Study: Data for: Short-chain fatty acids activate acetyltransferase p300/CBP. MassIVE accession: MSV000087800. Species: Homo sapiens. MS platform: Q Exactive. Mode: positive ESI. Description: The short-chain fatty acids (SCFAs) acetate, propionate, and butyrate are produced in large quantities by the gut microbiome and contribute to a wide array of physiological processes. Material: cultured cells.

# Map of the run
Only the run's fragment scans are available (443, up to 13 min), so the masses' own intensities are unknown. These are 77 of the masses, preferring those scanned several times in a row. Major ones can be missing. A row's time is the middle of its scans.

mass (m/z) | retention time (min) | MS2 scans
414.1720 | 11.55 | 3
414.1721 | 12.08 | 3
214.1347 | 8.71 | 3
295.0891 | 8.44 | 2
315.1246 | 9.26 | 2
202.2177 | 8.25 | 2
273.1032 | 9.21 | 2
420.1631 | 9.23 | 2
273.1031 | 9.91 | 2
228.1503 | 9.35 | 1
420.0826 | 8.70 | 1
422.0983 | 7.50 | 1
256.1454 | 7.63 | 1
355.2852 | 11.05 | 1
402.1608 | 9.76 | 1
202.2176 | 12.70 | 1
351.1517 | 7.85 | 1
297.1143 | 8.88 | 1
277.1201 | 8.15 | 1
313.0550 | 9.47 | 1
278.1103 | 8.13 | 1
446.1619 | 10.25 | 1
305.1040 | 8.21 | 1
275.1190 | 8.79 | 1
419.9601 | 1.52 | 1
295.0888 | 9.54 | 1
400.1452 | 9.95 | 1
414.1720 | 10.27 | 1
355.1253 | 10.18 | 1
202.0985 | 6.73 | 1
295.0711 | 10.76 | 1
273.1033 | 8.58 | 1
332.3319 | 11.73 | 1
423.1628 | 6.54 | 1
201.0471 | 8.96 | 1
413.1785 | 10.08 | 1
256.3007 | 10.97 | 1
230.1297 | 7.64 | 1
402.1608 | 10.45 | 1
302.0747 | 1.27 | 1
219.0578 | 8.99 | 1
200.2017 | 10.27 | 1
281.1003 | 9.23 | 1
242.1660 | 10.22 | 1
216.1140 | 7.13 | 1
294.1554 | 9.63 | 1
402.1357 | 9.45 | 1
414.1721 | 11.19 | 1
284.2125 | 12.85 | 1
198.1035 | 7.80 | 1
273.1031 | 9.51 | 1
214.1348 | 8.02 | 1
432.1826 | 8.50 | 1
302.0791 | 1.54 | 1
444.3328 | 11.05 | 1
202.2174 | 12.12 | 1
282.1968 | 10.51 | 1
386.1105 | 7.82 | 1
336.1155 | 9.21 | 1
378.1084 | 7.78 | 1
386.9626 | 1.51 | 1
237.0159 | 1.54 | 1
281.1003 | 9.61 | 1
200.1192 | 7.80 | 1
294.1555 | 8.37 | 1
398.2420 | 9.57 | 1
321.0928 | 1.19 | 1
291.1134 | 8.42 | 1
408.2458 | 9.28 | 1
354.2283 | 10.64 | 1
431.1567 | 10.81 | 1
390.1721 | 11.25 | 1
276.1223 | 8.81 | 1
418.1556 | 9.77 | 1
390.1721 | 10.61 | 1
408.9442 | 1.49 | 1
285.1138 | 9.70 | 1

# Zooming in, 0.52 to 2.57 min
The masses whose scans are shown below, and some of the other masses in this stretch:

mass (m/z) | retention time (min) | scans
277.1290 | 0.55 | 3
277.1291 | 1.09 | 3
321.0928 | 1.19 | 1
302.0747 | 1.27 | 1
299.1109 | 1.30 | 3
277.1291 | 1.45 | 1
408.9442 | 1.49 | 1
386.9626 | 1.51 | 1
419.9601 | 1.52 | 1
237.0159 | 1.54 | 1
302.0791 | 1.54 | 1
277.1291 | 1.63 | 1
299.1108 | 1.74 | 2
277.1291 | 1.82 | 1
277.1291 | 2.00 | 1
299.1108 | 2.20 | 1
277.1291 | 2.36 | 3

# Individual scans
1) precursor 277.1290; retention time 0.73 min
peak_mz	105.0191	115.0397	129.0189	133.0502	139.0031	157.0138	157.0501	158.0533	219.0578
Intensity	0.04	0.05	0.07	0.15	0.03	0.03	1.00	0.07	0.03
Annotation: [M+H]+, C12H20O7, CCOC(=O)CC(O)(CC(=O)OCC)C(=O)OCC, Triethyl citrate [level 2]. Compound class: Carboxylic acids and derivatives.
Annotated peaks:
- 115.0397 C5H7O3+ (loss of C7H14O4)
- 105.0191 C3H5O4+ (loss of C9H16O3)

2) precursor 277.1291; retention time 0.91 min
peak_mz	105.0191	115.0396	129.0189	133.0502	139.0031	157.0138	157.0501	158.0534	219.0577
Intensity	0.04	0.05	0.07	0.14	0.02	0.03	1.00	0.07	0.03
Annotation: Neutral formula C12H20O7 ([M+H]+); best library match Triethyl citrate, SMILES CCOC(=O)CC(O)(CC(=O)OCC)C(=O)OCC. Class: Carboxylic acids and derivatives.
Annotated peaks:
- 115.0396 C5H7O3+ (loss of C7H14O4)
- 105.0191 C3H5O4+ (loss of C9H16O3)

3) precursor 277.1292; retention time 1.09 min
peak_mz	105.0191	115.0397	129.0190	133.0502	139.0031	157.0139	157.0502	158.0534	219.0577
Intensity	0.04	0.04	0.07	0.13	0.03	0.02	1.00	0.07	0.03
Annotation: C12H20O7, seen as [M+H]+. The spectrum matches Triethyl citrate, CCOC(=O)CC(O)(CC(=O)OCC)C(=O)OCC (MSI level 2). Compound class: Organic acids and derivatives > Carboxylic acids and derivatives.
Annotated peaks:
- 115.0397 C5H7O3+ (loss of C7H14O4)
- 105.0191 C3H5O4+ (loss of C9H16O3)

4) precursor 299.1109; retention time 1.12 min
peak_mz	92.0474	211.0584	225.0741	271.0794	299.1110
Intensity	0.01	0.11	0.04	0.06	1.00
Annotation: C12H20O7, seen as [M+Na]+; assigned to Triethyl citrate, CCOC(=O)CC(O)(CC(=O)OCC)C(=O)OCC. Class: Carboxylic acids and derivatives.
Annotated peaks:
- 299.1110 C12H20NaO7+ precursor
- 271.0794 C10H16NaO7+ (loss of C2H4)
- 225.0741 C9H14NaO5+ (loss of C3H6O2)
- 211.0584 C8H12NaO5+ (loss of C4H8O2)
Candidates for C12H20O7 [M+Na]+, with the chance of each:
- Triethyl citrate, CCOC(=O)CC(O)(CC(=O)OCC)C(=O)OCC 0.93
- not listed 0.07

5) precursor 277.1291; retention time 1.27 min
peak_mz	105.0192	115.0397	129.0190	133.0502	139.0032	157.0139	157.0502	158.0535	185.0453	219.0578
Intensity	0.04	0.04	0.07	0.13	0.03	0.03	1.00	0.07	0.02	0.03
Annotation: Level 2: Triethyl citrate | C12H20O7 | [M+H]+ | CCOC(=O)CC(O)(CC(=O)OCC)C(=O)OCC. Belongs to Organic acids and derivatives > Carboxylic acids and derivatives.
Annotated peaks:
- 115.0397 C5H7O3+ (loss of C7H14O4)
- 105.0192 C3H5O4+ (loss of C9H16O3)

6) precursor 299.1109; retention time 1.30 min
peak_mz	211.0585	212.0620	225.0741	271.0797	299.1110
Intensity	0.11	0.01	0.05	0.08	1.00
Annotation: C12H20O7, seen as [M+Na]+; assigned to Triethyl citrate, CCOC(=O)CC(O)(CC(=O)OCC)C(=O)OCC. Class: Carboxylic acids and derivatives.
Annotated peaks:
- 299.1110 C12H20NaO7+ precursor
- 271.0797 C10H16NaO7+ (loss of C2H4)
- 225.0741 C9H14NaO5+ (loss of C3H6O2)
- 211.0585 C8H12NaO5+ (loss of C4H8O2)
Candidates for C12H20O7 [M+Na]+, with the chance of each:
- Triethyl citrate, CCOC(=O)CC(O)(CC(=O)OCC)C(=O)OCC 0.93
- not listed 0.07

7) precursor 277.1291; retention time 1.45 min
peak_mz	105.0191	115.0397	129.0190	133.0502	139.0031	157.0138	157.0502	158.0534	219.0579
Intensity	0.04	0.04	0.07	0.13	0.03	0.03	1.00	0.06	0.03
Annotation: [M+H]+ of Triethyl citrate (C12H20O7); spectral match. O=C(CC(O)(CC(=O)OCC)C(=O)OCC)OCC.
Annotated peaks:
- 115.0397 C5H7O3+ (loss of C7H14O4)
- 105.0191 C3H5O4+ (loss of C9H16O3)

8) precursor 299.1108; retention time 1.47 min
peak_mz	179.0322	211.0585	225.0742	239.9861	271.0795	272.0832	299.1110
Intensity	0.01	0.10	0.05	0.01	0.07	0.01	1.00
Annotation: C12H20O7, seen as [M+Na]+; assigned to Triethyl citrate, CCOC(=O)CC(O)(CC(=O)OCC)C(=O)OCC.
Annotated peaks:
- 299.1110 C12H20NaO7+ precursor
- 271.0795 C10H16NaO7+ (loss of C2H4)
- 225.0742 C9H14NaO5+ (loss of C3H6O2)
- 211.0585 C8H12NaO5+ (loss of C4H8O2)
- 179.0322 C7H8NaO4+ (loss of C5H12O3)
Candidates for C12H20O7 [M+Na]+, with the chance of each:
- Triethyl citrate, CCOC(=O)CC(O)(CC(=O)OCC)C(=O)OCC 0.93
- not listed 0.07

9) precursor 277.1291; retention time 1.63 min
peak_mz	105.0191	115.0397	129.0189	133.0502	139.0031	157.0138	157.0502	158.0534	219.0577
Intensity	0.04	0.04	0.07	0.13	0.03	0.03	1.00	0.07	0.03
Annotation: Level 2: Triethyl citrate | C12H20O7 | [M+H]+ | CCOC(=O)CC(O)(CC(=O)OCC)C(=O)OCC. Belongs to Organic acids and derivatives > Carboxylic acids and derivatives.
Annotated peaks:
- 115.0397 C5H7O3+ (loss of C7H14O4)
- 105.0191 C3H5O4+ (loss of C9H16O3)

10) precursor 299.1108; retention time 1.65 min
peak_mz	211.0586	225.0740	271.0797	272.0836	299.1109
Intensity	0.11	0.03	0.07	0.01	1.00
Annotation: C12H20O7, seen as [M+Na]+; assigned to Triethyl citrate, CCOC(=O)CC(O)(CC(=O)OCC)C(=O)OCC. Class: Carboxylic acids and derivatives.
Annotated peaks:
- 299.1109 C12H20NaO7+ precursor
- 271.0797 C10H16NaO7+ (loss of C2H4)
- 225.0740 C9H14NaO5+ (loss of C3H6O2)
- 211.0586 C8H12NaO5+ (loss of C4H8O2)
Candidates for C12H20O7 [M+Na]+, with the chance of each:
- Triethyl citrate, CCOC(=O)CC(O)(CC(=O)OCC)C(=O)OCC 0.93
- not listed 0.07

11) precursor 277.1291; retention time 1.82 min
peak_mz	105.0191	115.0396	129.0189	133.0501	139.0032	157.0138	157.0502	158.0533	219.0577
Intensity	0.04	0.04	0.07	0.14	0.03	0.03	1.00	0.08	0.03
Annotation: [M+H]+, C12H20O7, C(O)(CC(=O)OCC)(CC(=O)OCC)C(=O)OCC, Triethyl citrate [level 2].
Annotated peaks:
- 115.0396 C5H7O3+ (loss of C7H14O4)
- 105.0191 C3H5O4+ (loss of C9H16O3)

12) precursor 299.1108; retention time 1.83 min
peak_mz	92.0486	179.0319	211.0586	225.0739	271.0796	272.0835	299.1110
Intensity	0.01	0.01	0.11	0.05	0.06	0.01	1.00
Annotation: C12H20O7, seen as [M+Na]+; assigned to Triethyl citrate, CCOC(=O)CC(O)(CC(=O)OCC)C(=O)OCC.
Annotated peaks:
- 299.1110 C12H20NaO7+ precursor
- 271.0796 C10H16NaO7+ (loss of C2H4)
- 225.0739 C9H14NaO5+ (loss of C3H6O2)
- 211.0586 C8H12NaO5+ (loss of C4H8O2)
- 179.0319 C7H8NaO4+ (loss of C5H12O3)
Candidates for C12H20O7 [M+Na]+, with the chance of each:
- Triethyl citrate, CCOC(=O)CC(O)(CC(=O)OCC)C(=O)OCC 0.93
- not listed 0.07

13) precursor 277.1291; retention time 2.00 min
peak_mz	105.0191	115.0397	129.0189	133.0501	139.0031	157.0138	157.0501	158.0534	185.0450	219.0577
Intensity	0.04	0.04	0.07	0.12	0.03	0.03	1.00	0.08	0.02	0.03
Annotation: [M+H]+ of Triethyl citrate (C12H20O7); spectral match. CCOC(=O)CC(O)(CC(=O)OCC)C(=O)OCC.
Annotated peaks:
- 115.0397 C5H7O3+ (loss of C7H14O4)
- 105.0191 C3H5O4+ (loss of C9H16O3)

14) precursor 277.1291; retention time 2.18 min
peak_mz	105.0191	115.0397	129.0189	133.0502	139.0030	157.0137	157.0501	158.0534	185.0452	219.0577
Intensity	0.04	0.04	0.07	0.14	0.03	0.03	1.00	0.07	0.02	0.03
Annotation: [M+H]+ of Triethyl citrate (C12H20O7); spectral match. O=C(CC(O)(CC(=O)OCC)C(=O)OCC)OCC.
Annotated peaks:
- 115.0397 C5H7O3+ (loss of C7H14O4)
- 105.0191 C3H5O4+ (loss of C9H16O3)

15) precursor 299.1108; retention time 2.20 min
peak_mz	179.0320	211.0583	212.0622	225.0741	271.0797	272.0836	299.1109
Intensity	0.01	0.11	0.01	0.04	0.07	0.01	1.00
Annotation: C12H20O7, seen as [M+Na]+; assigned to Triethyl citrate, CCOC(=O)CC(O)(CC(=O)OCC)C(=O)OCC. Class: Carboxylic acids and derivatives.
Annotated peaks:
- 299.1109 C12H20NaO7+ precursor
- 271.0797 C10H16NaO7+ (loss of C2H4)
- 225.0741 C9H14NaO5+ (loss of C3H6O2)
- 211.0583 C8H12NaO5+ (loss of C4H8O2)
- 179.0320 C7H8NaO4+ (loss of C5H12O3)
Candidates for C12H20O7 [M+Na]+, with the chance of each:
- Triethyl citrate, CCOC(=O)CC(O)(CC(=O)OCC)C(=O)OCC 0.93
- not listed 0.07

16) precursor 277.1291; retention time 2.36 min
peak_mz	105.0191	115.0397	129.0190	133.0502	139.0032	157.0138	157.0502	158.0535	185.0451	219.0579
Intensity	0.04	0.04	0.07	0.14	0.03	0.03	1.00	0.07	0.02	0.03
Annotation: Neutral formula C12H20O7 ([M+H]+); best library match Triethyl citrate, SMILES CCOC(=O)CC(O)(CC(=O)OCC)C(=O)OCC.
Annotated peaks:
- 115.0397 C5H7O3+ (loss of C7H14O4)
- 105.0191 C3H5O4+ (loss of C9H16O3)

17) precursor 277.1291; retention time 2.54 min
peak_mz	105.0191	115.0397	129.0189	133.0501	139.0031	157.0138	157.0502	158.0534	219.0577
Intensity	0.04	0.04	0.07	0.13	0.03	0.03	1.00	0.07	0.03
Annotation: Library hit: Triethyl citrate; C12H20O7; [M+H]+; CCOC(=O)CC(O)(CC(=O)OCC)C(=O)OCC.
Annotated peaks:
- 115.0397 C5H7O3+ (loss of C7H14O4)
- 105.0191 C3H5O4+ (loss of C9H16O3)

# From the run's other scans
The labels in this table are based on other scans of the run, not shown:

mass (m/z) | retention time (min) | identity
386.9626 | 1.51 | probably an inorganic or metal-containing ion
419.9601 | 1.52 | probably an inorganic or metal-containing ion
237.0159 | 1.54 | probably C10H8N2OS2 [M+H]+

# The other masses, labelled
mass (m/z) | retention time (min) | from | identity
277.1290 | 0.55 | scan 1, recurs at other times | putatively Triethyl citrate, C12H20O7 [M+H]+, usually a lab contaminant (perhaps background, or a peak's tail)
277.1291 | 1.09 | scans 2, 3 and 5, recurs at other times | putatively Triethyl citrate, C12H20O7 [M+H]+, usually a lab contaminant (perhaps background, or a peak's tail)
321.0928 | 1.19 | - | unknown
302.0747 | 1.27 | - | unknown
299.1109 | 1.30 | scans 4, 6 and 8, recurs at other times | Triethyl citrate, C12H20O7 [M+Na]+, usually a lab contaminant (perhaps background, or a peak's tail)
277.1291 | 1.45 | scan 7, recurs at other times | putatively Triethyl citrate, C12H20O7 [M+H]+, usually a lab contaminant (perhaps background, or a peak's tail)
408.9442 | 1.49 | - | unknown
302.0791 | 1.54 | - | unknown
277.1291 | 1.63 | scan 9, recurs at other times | putatively Triethyl citrate, C12H20O7 [M+H]+, usually a lab contaminant (perhaps background, or a peak's tail)
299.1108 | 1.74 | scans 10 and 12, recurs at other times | Triethyl citrate, C12H20O7 [M+Na]+, usually a lab contaminant (perhaps background, or a peak's tail)
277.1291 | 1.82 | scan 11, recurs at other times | putatively Triethyl citrate, C12H20O7 [M+H]+, usually a lab contaminant (perhaps background, or a peak's tail)
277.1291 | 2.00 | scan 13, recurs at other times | putatively Triethyl citrate, C12H20O7 [M+H]+, usually a lab contaminant (perhaps background, or a peak's tail)
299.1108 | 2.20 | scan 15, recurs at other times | Triethyl citrate, C12H20O7 [M+Na]+, usually a lab contaminant (perhaps background, or a peak's tail)
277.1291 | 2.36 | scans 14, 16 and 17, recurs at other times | putatively Triethyl citrate, C12H20O7 [M+H]+, usually a lab contaminant (perhaps background, or a peak's tail)